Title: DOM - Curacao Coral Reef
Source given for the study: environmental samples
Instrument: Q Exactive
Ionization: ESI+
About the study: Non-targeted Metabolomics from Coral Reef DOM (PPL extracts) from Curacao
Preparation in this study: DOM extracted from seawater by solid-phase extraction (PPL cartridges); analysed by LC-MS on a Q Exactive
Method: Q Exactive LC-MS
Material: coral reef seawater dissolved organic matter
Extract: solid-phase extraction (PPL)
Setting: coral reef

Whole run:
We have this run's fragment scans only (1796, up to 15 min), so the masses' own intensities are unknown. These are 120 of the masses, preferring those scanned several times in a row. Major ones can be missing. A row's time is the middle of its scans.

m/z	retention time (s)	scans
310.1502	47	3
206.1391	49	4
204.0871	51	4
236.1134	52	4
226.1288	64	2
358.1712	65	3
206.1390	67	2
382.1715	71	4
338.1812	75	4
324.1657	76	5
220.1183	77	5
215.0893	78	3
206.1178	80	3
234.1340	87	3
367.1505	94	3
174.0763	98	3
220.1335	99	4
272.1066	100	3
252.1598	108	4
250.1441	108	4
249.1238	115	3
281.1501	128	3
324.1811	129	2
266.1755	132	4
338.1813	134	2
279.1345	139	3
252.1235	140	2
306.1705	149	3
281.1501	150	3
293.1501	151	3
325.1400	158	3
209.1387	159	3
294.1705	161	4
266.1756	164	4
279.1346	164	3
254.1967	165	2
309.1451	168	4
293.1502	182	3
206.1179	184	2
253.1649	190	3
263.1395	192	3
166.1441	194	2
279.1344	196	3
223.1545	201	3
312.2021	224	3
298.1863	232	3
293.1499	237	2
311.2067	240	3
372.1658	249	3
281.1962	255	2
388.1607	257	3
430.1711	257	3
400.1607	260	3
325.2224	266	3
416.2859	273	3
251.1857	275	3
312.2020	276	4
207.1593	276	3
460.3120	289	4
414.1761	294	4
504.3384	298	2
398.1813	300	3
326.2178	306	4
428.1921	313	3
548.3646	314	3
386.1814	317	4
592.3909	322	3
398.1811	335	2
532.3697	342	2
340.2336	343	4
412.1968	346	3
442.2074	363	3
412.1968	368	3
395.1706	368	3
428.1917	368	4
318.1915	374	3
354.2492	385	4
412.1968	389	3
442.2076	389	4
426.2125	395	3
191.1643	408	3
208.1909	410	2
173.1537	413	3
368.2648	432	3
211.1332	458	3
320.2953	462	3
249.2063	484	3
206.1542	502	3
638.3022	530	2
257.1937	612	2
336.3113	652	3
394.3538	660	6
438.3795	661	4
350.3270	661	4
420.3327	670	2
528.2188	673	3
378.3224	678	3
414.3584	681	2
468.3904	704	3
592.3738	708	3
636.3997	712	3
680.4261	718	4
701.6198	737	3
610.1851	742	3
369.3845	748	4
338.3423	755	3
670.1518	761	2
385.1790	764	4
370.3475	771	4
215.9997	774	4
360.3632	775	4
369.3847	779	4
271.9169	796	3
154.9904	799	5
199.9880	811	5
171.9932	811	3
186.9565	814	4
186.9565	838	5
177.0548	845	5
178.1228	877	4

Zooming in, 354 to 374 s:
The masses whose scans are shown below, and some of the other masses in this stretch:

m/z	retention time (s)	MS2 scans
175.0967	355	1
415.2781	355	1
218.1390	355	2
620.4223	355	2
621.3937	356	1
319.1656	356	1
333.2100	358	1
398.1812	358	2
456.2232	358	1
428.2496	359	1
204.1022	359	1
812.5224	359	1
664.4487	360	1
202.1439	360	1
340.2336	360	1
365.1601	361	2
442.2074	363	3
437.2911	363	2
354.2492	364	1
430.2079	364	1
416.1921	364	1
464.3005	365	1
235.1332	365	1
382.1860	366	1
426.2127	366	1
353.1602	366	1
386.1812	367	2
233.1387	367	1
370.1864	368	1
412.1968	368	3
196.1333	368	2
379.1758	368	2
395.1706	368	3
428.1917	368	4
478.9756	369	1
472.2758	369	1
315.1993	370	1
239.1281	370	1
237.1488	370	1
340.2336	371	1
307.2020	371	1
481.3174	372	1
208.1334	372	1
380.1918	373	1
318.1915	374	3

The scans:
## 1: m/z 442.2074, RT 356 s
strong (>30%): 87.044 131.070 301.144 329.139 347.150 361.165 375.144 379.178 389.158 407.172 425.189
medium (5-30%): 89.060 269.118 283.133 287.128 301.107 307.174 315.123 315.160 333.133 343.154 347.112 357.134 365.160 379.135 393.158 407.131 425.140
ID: C21H32NO9+; most likely C21H28O9 as [M+NH4]+. No structure assigned. (p = 0.97).
Fragment ions:
- 87.044 C4H7O2+
- 89.060 C4H9O2+
- 131.070 C6H11O3+
- 283.133 C18H19O3+
- 301.144 C18H21O4+
- 307.174 C14H27O7+ (loss of C7H5NO2)
- 315.123 C18H19O5+
- 315.160 C19H23O4+
- 329.139 C19H21O5+
- 333.133 C18H21O6+
- 343.154 C20H23O5+
- 347.112 C18H19O7+
- 347.150 C19H23O6+
- 357.134 C20H21O6+
- 361.165 C20H25O6+
- 365.160 C19H25O7+ (loss of C2H7NO2)
- 375.144 C20H23O7+

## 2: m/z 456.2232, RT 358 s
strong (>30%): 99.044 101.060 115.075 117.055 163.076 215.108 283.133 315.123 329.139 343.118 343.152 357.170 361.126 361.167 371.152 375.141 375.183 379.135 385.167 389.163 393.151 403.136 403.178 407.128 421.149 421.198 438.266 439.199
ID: Composition C22H34NO9+; not identified further. This scan alone may not settle the call.

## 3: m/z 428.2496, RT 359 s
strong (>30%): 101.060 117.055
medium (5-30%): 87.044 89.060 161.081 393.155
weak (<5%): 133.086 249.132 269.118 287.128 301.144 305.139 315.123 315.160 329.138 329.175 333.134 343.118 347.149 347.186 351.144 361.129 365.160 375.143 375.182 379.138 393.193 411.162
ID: C18H38NO10+; most likely C18H34O10 as [M+NH4]+. No structure assigned. (p = 0.91).
Candidates for C18H34O10 [M+NH4]+, with the chance of each:
- COC(=O)COCCOCCOCCOCCOCCOCCOCC(C)=O (in silico), p=0.07
- CCOC(=O)CCOCCOCCOCCOCCOCCOCC(=O)OC, p=0.06
- none of these, p=0.87
Fragment ions:
- 87.044 C4H7O2+
- 89.060 C4H9O2+
- 101.060 C5H9O2+
- 117.055 C5H9O3+
- 161.081 C7H13O4+

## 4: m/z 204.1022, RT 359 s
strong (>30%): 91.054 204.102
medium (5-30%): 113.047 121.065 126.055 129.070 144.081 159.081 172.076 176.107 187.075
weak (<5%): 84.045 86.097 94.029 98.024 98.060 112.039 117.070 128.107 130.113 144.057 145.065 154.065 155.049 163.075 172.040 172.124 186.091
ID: Composition C12H14NO2+; not identified further. (p = 1.00).
Fragment ions:
- 91.054 C7H7+ (loss of C5H7NO2)
- 98.024 C4H4NO2+ (loss of C8H10)
- 98.060 C5H8NO+ (loss of C7H6O)
- 112.039 C5H6NO2+ (loss of C7H8)
- 117.070 C9H9+ (loss of C3H5NO2)
- 121.065 C8H9O+ (loss of C4H5NO)
- 126.055 C6H8NO2+ (loss of C6H6)
- 129.070 C10H9+ (loss of C2H5NO2)
- 144.057 C10H8O+•
- 144.081 C10H10N+ (loss of C2H4O2)
- 145.065 C10H9O+ (loss of C2H5NO)
- 154.065 C11H8N+
- 155.049 C11H7O+
- 159.081 C11H11O+ (loss of CH3NO)
- 172.076 C11H10NO+ (loss of CH4O)
- 176.107 C11H14NO+ (loss of CO)
- 186.091 C12H12NO+ (loss of H2O)
- 187.075 C12H11O2+ (loss of NH3)
- 204.102 C12H14NO2+ precursor

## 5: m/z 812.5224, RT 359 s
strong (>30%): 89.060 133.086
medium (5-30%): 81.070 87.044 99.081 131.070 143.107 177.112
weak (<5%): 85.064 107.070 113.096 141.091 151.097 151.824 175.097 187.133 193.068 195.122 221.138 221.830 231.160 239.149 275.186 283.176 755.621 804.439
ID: C36H78NO18+; most likely C36H74O18 as [M+NH4]+. No structure assigned. (p = 0.91). Class: Organooxygen compounds.
Fragment ions:
- 81.070 C6H9+
- 87.044 C4H7O2+
- 89.060 C4H9O2+
- 99.081 C6H11O+
- 113.096 C7H13O+
- 131.070 C6H11O3+
- 133.086 C6H13O3+
- 143.107 C8H15O2+
- 177.112 C8H17O4+

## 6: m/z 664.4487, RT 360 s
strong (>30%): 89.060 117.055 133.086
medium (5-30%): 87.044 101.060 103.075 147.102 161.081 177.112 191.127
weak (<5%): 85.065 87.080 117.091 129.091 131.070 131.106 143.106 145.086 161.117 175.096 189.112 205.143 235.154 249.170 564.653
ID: C30H66NO14+; most likely C30H62O14 as [M+NH4]+. No structure assigned. (p = 0.97). Class: Organooxygen compounds.
Fragment ions:
- 87.044 C4H7O2+
- 89.060 C4H9O2+
- 101.060 C5H9O2+
- 103.075 C5H11O2+
- 117.055 C5H9O3+
- 131.070 C6H11O3+
- 133.086 C6H13O3+
- 147.102 C7H15O3+
- 161.081 C7H13O4+
- 177.112 C8H17O4+
- 191.127 C9H19O4+

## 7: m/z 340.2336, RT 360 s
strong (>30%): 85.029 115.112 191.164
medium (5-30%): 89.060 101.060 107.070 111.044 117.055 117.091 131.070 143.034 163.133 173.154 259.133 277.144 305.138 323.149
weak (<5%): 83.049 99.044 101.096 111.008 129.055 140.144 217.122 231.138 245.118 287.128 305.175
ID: Ion formula probably C15H34NO7+. This ion alone may not settle the call. (p = 0.81).
Fragment ions:
- 83.049 C5H7O+
- 85.029 C4H5O2+
- 89.060 C4H9O2+
- 99.044 C5H7O2+
- 101.060 C5H9O2+
- 101.096 C6H13O+
- 107.070 C4H11O3+
- 111.008 C5H3O3+
- 111.044 C6H7O2+
- 115.112 C7H15O+
- 117.055 C5H9O3+
- 117.091 C6H13O2+
- 131.070 C6H11O3+
- 143.034 C6H7O4+
- 163.133 C8H19O3+ (loss of C7H15NO4)
- 173.154 C10H21O2+ (loss of C5H13NO5)
- 191.164 C10H23O3+ (loss of C5H11NO4)

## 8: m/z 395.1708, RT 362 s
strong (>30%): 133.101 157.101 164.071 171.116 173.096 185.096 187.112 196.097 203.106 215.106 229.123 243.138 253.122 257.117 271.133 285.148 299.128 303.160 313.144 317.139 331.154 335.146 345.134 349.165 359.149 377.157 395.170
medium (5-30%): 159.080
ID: C20H27O8+; most likely C20H26O8 as [M+H]+. No structure assigned. (p = 0.95).
Fragment ions:
- 133.101 C10H13+
- 157.101 C12H13+
- 159.080 C11H11O+
- 171.116 C13H15+
- 173.096 C12H13O+
- 185.096 C13H13O+
- 187.112 C13H15O+
- 203.106 C13H15O2+ (loss of C7H12O6)
- 215.106 C14H15O2+ (loss of C6H12O6)
- 229.123 C15H17O2+ (loss of C5H10O6)
- 243.138 C16H19O2+ (loss of C4H8O6)
- 253.122 C17H17O2+
- 257.117 C16H17O3+ (loss of C4H10O5)
- 271.133 C17H19O3+ (loss of C3H8O5)
- 285.148 C18H21O3+ (loss of C2H6O5)
- 299.128 C18H19O4+
- 303.160 C18H23O4+ (loss of C2H4O4)
- 313.144 C19H21O4+
- 317.139 C18H21O5+ (loss of C2H6O3)
- 331.154 C19H23O5+ (loss of CH2O2 + H2O)
- 345.134 C19H21O6+
- 349.165 C19H25O6+ (loss of CH2O2)
- 359.149 C20H23O6+ (loss of 2 H2O)
- 395.170 C20H27O8+ precursor

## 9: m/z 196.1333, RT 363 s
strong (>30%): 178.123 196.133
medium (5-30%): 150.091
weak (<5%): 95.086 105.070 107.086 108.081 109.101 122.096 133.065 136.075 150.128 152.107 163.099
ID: Composition C11H18NO2+; not identified further. (p = 1.00).
Fragment ions:
- 150.091 C9H12NO+ (loss of C2H6O)
- 178.123 C11H16NO+ (loss of H2O)
- 196.133 C11H18NO2+ precursor

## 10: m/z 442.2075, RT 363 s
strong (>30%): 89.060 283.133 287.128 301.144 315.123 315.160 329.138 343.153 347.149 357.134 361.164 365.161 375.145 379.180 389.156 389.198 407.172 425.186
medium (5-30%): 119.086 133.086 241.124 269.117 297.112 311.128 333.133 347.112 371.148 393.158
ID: C21H32NO9+; most likely C21H28O9 as [M+NH4]+. No structure assigned. (p = 0.96).
Fragment ions:
- 89.060 C4H9O2+
- 119.086 C9H11+
- 133.086 C6H13O3+
- 283.133 C18H19O3+
- 297.112 C18H17O4+
- 301.144 C18H21O4+
- 311.128 C19H19O4+
- 315.123 C18H19O5+
- 315.160 C19H23O4+
- 329.138 C19H21O5+
- 333.133 C18H21O6+
- 343.153 C20H23O5+
- 347.112 C18H19O7+
- 347.149 C19H23O6+
- 357.134 C20H21O6+
- 361.164 C20H25O6+
- 371.148 C21H23O6+
- 375.145 C20H23O7+

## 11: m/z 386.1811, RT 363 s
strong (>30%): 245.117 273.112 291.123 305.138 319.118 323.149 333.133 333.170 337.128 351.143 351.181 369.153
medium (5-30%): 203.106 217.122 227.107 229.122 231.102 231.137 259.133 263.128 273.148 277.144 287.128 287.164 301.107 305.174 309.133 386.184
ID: C18H28NO8+; most likely C18H24O8 as [M+NH4]+. No structure assigned. (p = 0.99).
Fragment ions:
- 203.106 C13H15O2+ (loss of C5H13NO6)
- 217.122 C14H17O2+ (loss of C4H11NO6)
- 227.107 C15H15O2+
- 229.122 C15H17O2+
- 231.137 C15H19O2+ (loss of C3H9NO6)
- 245.117 C15H17O3+
- 259.133 C16H19O3+
- 263.128 C15H19O4+ (loss of C3H9NO4)
- 273.112 C16H17O4+
- 273.148 C17H21O3+
- 277.144 C16H21O4+ (loss of C2H7NO4)
- 287.128 C17H19O4+
- 291.123 C16H19O5+
- 301.107 C17H17O5+
- 305.138 C17H21O5+
- 309.133 C16H21O6+ (loss of C2H7NO2)
- 319.118 C17H19O6+
- 323.149 C17H23O6+ (loss of CH5NO2)
- 333.133 C18H21O6+ (loss of 2 H2O + NH3)
- 337.128 C17H21O7+
- 351.143 C18H23O7+ (loss of H2O + NH3)
- 386.184 C18H28NO8+ precursor

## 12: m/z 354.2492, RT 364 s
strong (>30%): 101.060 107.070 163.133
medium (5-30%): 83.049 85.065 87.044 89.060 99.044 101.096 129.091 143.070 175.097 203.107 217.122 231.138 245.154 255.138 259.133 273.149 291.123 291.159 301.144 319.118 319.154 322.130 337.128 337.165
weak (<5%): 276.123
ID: Ion formula probably C16H36NO7+. (p = 0.52).
Fragment ions:
- 83.049 C5H7O+
- 85.065 C5H9O+
- 87.044 C4H7O2+
- 89.060 C4H9O2+
- 99.044 C5H7O2+
- 101.060 C5H9O2+
- 101.096 C6H13O+
- 107.070 C4H11O3+
- 129.091 C7H13O2+
- 143.070 C7H11O3+
- 163.133 C8H19O3+ (loss of C8H17NO4)
- 175.097 C8H15O4+

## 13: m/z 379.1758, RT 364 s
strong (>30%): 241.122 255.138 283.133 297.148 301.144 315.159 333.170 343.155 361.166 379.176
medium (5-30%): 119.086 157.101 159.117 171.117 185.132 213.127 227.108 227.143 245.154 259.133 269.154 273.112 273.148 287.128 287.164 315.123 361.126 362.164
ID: Composition C20H27O7+; not identified further. (p = 1.00).
Fragment ions:
- 119.086 C9H11+
- 157.101 C12H13+
- 159.117 C12H15+
- 171.117 C13H15+
- 185.132 C14H17+ (loss of C6H10O7)
- 213.127 C15H17O+ (loss of C5H10O6)
- 227.108 C15H15O2+ (loss of C5H12O5)
- 227.143 C16H19O+ (loss of C4H8O6)
- 241.122 C16H17O2+ (loss of C4H10O5)
- 245.154 C16H21O2+ (loss of C4H6O5)
- 255.138 C17H19O2+ (loss of C3H8O5)
- 259.133 C16H19O3+ (loss of C4H8O4)
- 269.154 C18H21O2+ (loss of C2H6O5)
- 273.112 C16H17O4+ (loss of C4H10O3)
- 273.148 C17H21O3+ (loss of C3H6O4)
- 283.133 C18H19O3+
- 287.128 C17H19O4+ (loss of C3H8O3)
- 287.164 C18H23O3+ (loss of C2H4O4)
- 297.148 C19H21O3+
- 301.144 C18H21O4+ (loss of C2H6O3)
- 315.123 C18H19O5+
- 315.159 C19H23O4+ (loss of CH2O2 + H2O)
- 333.170 C19H25O5+ (loss of CH2O2)
- 343.155 C20H23O5+ (loss of 2 H2O)
- 361.166 C20H25O6+ (loss of H2O)
- 379.176 C20H27O7+ precursor

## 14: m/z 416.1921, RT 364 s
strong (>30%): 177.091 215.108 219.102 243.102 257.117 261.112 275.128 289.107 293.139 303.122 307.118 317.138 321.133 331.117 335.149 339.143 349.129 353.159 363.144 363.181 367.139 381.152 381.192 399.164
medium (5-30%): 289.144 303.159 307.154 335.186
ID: C19H30NO9+; most likely C19H26O9 as [M+NH4]+. No structure assigned. (p = 0.94).
Fragment ions:
- 177.091 C11H13O2+
- 215.108 C14H15O2+
- 219.102 C13H15O3+ (loss of C6H15NO6)
- 257.117 C16H17O3+
- 275.128 C16H19O4+
- 289.107 C16H17O5+
- 289.144 C17H21O4+
- 293.139 C16H21O5+ (loss of C3H9NO4)
- 303.122 C17H19O5+
- 303.159 C18H23O4+
- 307.118 C16H19O6+
- 307.154 C17H23O5+ (loss of C2H7NO4)
- 317.138 C18H21O5+
- 321.133 C17H21O6+
- 331.117 C18H19O6+
- 335.149 C18H23O6+
- 349.129 C18H21O7+
- 353.159 C18H25O7+ (loss of CH5NO2)
- 363.144 C19H23O7+ (loss of 2 H2O + NH3)
- 367.139 C18H23O8+
- 399.164 C19H27O9+ (loss of NH3)

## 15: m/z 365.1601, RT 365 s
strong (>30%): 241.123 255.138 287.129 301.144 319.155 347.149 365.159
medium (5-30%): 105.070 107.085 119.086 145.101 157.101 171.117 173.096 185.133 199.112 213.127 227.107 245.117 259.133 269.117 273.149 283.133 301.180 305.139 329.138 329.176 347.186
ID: Composition C19H25O7+; not identified further. (p = 1.00).
Fragment ions:
- 105.070 C8H9+
- 107.085 C8H11+
- 119.086 C9H11+
- 145.101 C11H13+
- 157.101 C12H13+
- 171.117 C13H15+ (loss of C6H10O7)
- 173.096 C12H13O+ (loss of C7H12O6)
- 185.133 C14H17+ (loss of C5H8O7)
- 199.112 C14H15O+ (loss of C5H10O6)
- 213.127 C15H17O+ (loss of C4H8O6)
- 227.107 C15H15O2+ (loss of C4H10O5)
- 241.123 C16H17O2+ (loss of C3H8O5)
- 245.117 C15H17O3+ (loss of C4H8O4)
- 255.138 C17H19O2+ (loss of C2H6O5)
- 259.133 C16H19O3+ (loss of C3H6O4)
- 269.117 C17H17O3+
- 273.149 C17H21O3+ (loss of C2H4O4)
- 283.133 C18H19O3+
- 287.129 C17H19O4+ (loss of C2H6O3)
- 301.144 C18H21O4+ (loss of CH2O2 + H2O)
- 305.139 C17H21O5+ (loss of C2H4O2)
- 319.155 C18H23O5+ (loss of CH2O2)
- 329.138 C19H21O5+ (loss of 2 H2O)
- 347.149 C19H23O6+ (loss of H2O)
- 365.159 C19H25O7+ precursor

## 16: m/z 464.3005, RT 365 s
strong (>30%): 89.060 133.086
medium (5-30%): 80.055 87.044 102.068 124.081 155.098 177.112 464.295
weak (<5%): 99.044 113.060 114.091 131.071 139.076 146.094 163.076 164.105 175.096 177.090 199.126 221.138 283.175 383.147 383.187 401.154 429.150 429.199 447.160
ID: Formula candidates: C26H42NO6+, score 0.25. Small ions: 133.086 C6H13O3+, 89.060 C4H9O2+, 87.044 C4H7O2+. Commonly read as 133.086 (polyethylene glycol unit), 89.060 (polyethylene glycol unit), though other structures fit.

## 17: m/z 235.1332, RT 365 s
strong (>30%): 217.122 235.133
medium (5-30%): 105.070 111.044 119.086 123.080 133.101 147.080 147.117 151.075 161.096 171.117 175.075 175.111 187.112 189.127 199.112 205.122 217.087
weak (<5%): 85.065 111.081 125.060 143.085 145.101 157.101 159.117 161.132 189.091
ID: Composition C14H19O3+; not identified further. (p = 1.00).
Fragment ions:
- 85.065 C5H9O+ (loss of C9H10O2)
- 105.070 C8H9+ (loss of C6H10O3)
- 111.044 C6H7O2+ (loss of C8H12O)
- 111.081 C7H11O+ (loss of C7H8O2)
- 119.086 C9H11+ (loss of C5H8O3)
- 123.080 C8H11O+ (loss of C6H8O2)
- 125.060 C7H9O2+ (loss of C7H10O)
- 133.101 C10H13+ (loss of C4H6O3)
- 143.085 C11H11+ (loss of C3H8O3)
- 145.101 C11H13+ (loss of C3H6O3)
- 147.080 C10H11O+ (loss of C4H8O2)
- 147.117 C11H15+ (loss of C3H4O3)
- 151.075 C9H11O2+ (loss of C5H8O)
- 157.101 C12H13+ (loss of C2H6O3)
- 159.117 C12H15+ (loss of C2H4O3)
- 161.096 C11H13O+ (loss of C3H6O2)
- 161.132 C12H17+ (loss of C2H2O3)
- 171.117 C13H15+ (loss of CH2O2 + H2O)
- 175.075 C11H11O2+ (loss of C3H8O)
- 175.111 C12H15O+ (loss of C2H4O2)
- 187.112 C13H15O+ (loss of CH4O2)
- 189.091 C12H13O2+ (loss of C2H6O)
- 189.127 C13H17O+ (loss of CH2O2)
- 199.112 C14H15O+ (loss of 2 H2O)
- 205.122 C13H17O2+ (loss of CH2O)
- 217.122 C14H17O2+ (loss of H2O)
- 235.133 C14H19O3+ precursor

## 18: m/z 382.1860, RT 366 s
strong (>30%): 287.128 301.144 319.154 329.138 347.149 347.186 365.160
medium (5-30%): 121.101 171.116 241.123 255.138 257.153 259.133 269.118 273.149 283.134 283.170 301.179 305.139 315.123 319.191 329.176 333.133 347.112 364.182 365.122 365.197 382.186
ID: C19H28NO7+; most likely C19H24O7 as [M+NH4]+. No structure assigned. (p = 0.95).
Fragment ions:
- 121.101 C9H13+
- 171.116 C13H15+
- 241.123 C16H17O2+
- 255.138 C17H19O2+
- 257.153 C17H21O2+ (loss of C2H7NO5)
- 259.133 C16H19O3+ (loss of C3H9NO4)
- 269.118 C17H17O3+
- 273.149 C17H21O3+ (loss of C2H7NO4)
- 283.134 C18H19O3+
- 287.128 C17H19O4+
- 301.144 C18H21O4+
- 305.139 C17H21O5+ (loss of C2H7NO2)
- 315.123 C18H19O5+
- 319.154 C18H23O5+ (loss of CH5NO2)
- 329.138 C19H21O5+ (loss of 2 H2O + NH3)
- 333.133 C18H21O6+
- 347.149 C19H23O6+ (loss of H2O + NH3)
- 365.160 C19H25O7+ (loss of NH3)
- 382.186 C19H28NO7+ precursor

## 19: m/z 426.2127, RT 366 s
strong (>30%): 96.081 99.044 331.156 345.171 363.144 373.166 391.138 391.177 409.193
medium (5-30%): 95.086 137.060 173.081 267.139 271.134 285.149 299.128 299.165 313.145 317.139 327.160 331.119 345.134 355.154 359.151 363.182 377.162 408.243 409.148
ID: Composition C21H32NO8+; not identified further. (p = 1.00).
Fragment ions:
- 95.086 C7H11+
- 99.044 C5H7O2+
- 137.060 C8H9O2+
- 173.081 C8H13O4+
- 267.139 C18H19O2+
- 285.149 C18H21O3+
- 299.128 C18H19O4+
- 299.165 C19H23O3+
- 317.139 C18H21O5+
- 327.160 C20H23O4+
- 331.119 C18H19O6+
- 345.134 C19H21O6+
- 355.154 C21H23O5+
- 363.144 C19H23O7+

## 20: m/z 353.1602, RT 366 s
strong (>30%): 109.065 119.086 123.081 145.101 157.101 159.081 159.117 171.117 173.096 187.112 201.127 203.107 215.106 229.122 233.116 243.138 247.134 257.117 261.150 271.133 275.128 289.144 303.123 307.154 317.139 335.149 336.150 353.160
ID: Composition C18H25O7+; not identified further. (p = 1.00).
Fragment ions:
- 109.065 C7H9O+
- 119.086 C9H11+
- 123.081 C8H11O+
- 145.101 C11H13+
- 157.101 C12H13+ (loss of C6H12O7)
- 159.081 C11H11O+ (loss of C7H14O6)
- 159.117 C12H15+ (loss of C6H10O7)
- 171.117 C13H15+ (loss of C5H10O7)
- 173.096 C12H13O+ (loss of C6H12O6)
- 187.112 C13H15O+ (loss of C5H10O6)
- 201.127 C14H17O+ (loss of C4H8O6)
- 203.107 C13H15O2+ (loss of C5H10O5)
- 215.106 C14H15O2+ (loss of C4H10O5)
- 229.122 C15H17O2+ (loss of C3H8O5)
- 243.138 C16H19O2+ (loss of C2H6O5)
- 247.134 C15H19O3+ (loss of C3H6O4)
- 257.117 C16H17O3+
- 271.133 C17H19O3+
- 275.128 C16H19O4+ (loss of C2H6O3)
- 289.144 C17H21O4+ (loss of CH2O2 + H2O)
- 303.123 C17H19O5+
- 307.154 C17H23O5+ (loss of CH2O2)
- 317.139 C18H21O5+ (loss of 2 H2O)
- 335.149 C18H23O6+ (loss of H2O)
- 353.160 C18H25O7+ precursor

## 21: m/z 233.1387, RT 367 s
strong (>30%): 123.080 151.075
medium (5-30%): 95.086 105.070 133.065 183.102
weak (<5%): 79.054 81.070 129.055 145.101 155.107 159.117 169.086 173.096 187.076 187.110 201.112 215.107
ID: C11H21O5+; most likely C11H20O5 as [M+H]+. No structure assigned. (p = 0.98).
Fragment ions:
- 95.086 C7H11+ (loss of C4H10O5)
- 105.070 C8H9+
- 123.080 C8H11O+
- 133.065 C9H9O+
- 151.075 C9H11O2+
- 183.102 C10H15O3+

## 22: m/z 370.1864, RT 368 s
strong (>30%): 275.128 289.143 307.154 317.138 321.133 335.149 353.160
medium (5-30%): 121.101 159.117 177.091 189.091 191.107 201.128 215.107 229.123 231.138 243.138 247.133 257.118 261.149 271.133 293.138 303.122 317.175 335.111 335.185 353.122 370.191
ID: C18H28NO7+; most likely C18H24O7 as [M+NH4]+. No structure assigned. (p = 0.96).
Fragment ions:
- 121.101 C9H13+
- 159.117 C12H15+
- 177.091 C11H13O2+ (loss of C7H15NO5)
- 189.091 C12H13O2+ (loss of C6H15NO5)
- 191.107 C12H15O2+ (loss of C6H13NO5)
- 201.128 C14H17O+ (loss of C4H11NO6)
- 229.123 C15H17O2+
- 231.138 C15H19O2+ (loss of C3H9NO5)
- 243.138 C16H19O2+
- 247.133 C15H19O3+ (loss of C3H9NO4)
- 257.118 C16H17O3+
- 261.149 C16H21O3+ (loss of C2H7NO4)
- 271.133 C17H19O3+
- 275.128 C16H19O4+
- 289.143 C17H21O4+
- 293.138 C16H21O5+ (loss of C2H7NO2)
- 303.122 C17H19O5+
- 307.154 C17H23O5+ (loss of CH5NO2)
- 317.138 C18H21O5+ (loss of 2 H2O + NH3)
- 321.133 C17H21O6+
- 335.149 C18H23O6+ (loss of H2O + NH3)
- 353.160 C18H25O7+ (loss of NH3)

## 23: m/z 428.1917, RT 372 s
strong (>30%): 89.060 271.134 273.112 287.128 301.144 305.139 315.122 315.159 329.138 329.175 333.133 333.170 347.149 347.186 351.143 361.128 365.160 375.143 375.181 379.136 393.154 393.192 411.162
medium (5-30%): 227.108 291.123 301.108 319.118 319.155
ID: C20H30NO9+; most likely C20H26O9 as [M+NH4]+. No structure assigned. (p = 0.98).
Fragment ions:
- 89.060 C4H9O2+
- 271.134 C17H19O3+
- 287.128 C17H19O4+
- 291.123 C16H19O5+ (loss of C4H11NO4)
- 301.108 C17H17O5+
- 301.144 C18H21O4+
- 305.139 C17H21O5+ (loss of C3H9NO4)
- 315.122 C18H19O5+
- 315.159 C19H23O4+
- 319.118 C17H19O6+
- 319.155 C18H23O5+ (loss of C2H7NO4)
- 329.138 C19H21O5+
- 333.133 C18H21O6+
- 333.170 C19H25O5+ (loss of CH5NO4)
- 347.149 C19H23O6+
- 351.143 C18H23O7+ (loss of C2H7NO2)
- 361.128 C19H21O7+
- 365.160 C19H25O7+ (loss of CH5NO2)
- 393.154 C20H25O8+ (loss of H2O + NH3)

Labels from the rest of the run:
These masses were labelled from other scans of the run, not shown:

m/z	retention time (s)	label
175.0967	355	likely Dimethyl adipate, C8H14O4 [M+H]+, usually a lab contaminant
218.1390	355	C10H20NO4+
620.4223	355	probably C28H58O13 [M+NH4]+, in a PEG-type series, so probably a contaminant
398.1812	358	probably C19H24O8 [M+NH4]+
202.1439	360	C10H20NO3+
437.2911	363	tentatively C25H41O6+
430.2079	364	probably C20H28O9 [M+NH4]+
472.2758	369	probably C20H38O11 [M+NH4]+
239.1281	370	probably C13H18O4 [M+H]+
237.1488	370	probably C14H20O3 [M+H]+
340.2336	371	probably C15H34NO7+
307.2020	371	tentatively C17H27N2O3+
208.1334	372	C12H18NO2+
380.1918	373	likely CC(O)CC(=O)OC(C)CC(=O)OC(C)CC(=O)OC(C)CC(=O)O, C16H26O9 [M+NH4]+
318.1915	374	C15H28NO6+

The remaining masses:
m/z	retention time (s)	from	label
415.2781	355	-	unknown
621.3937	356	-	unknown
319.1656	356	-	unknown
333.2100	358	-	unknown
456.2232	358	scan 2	probably C22H34NO9+
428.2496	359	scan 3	probably C18H34O10 [M+NH4]+
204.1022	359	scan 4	C12H14NO2+
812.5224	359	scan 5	probably C36H74O18 [M+NH4]+, in a PEG-type series, so probably a contaminant
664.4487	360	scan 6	probably C30H62O14 [M+NH4]+, in a PEG-type series, so probably a contaminant
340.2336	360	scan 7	tentatively C15H34NO7+
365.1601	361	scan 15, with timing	probably [M+H]+ of the molecule that gives 382.1860 (C19H24O7)
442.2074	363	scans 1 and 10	probably C21H28O9 [M+NH4]+
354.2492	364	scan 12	tentatively C16H36NO7+
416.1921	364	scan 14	probably C19H26O9 [M+NH4]+
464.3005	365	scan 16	unknown
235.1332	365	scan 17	C14H19O3+
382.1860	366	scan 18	probably C19H24O7 [M+NH4]+
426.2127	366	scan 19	C21H32NO8+
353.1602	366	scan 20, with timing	probably [M+H]+ of the molecule that gives 370.1864 (C18H24O7)
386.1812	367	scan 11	probably C18H24O8 [M+NH4]+
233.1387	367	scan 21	probably C11H20O5 [M+H]+
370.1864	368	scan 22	probably C18H24O7 [M+NH4]+
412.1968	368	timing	probably [M+NH4]+ of the molecule that gives 395.1706 (C20H26O8)
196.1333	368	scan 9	C11H18NO2+
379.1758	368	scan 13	C20H27O7+
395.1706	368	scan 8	probably C20H26O8 [M+H]+
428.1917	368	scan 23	probably C20H26O9 [M+NH4]+
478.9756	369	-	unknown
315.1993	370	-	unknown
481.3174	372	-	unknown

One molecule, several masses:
- At 366 s, 2 masses probably come from one molecule, C19H24O7: 382.1860 [M+NH4]+ and 365.1601 [M+H]+.
- At 368 s, 2 masses probably come from one molecule, C18H24O7: 370.1864 [M+NH4]+ and 353.1602 [M+H]+.
- At 368 s, 2 masses probably come from one molecule, C20H26O8: 395.1706 [M+H]+ and 412.1968 [M+NH4]+.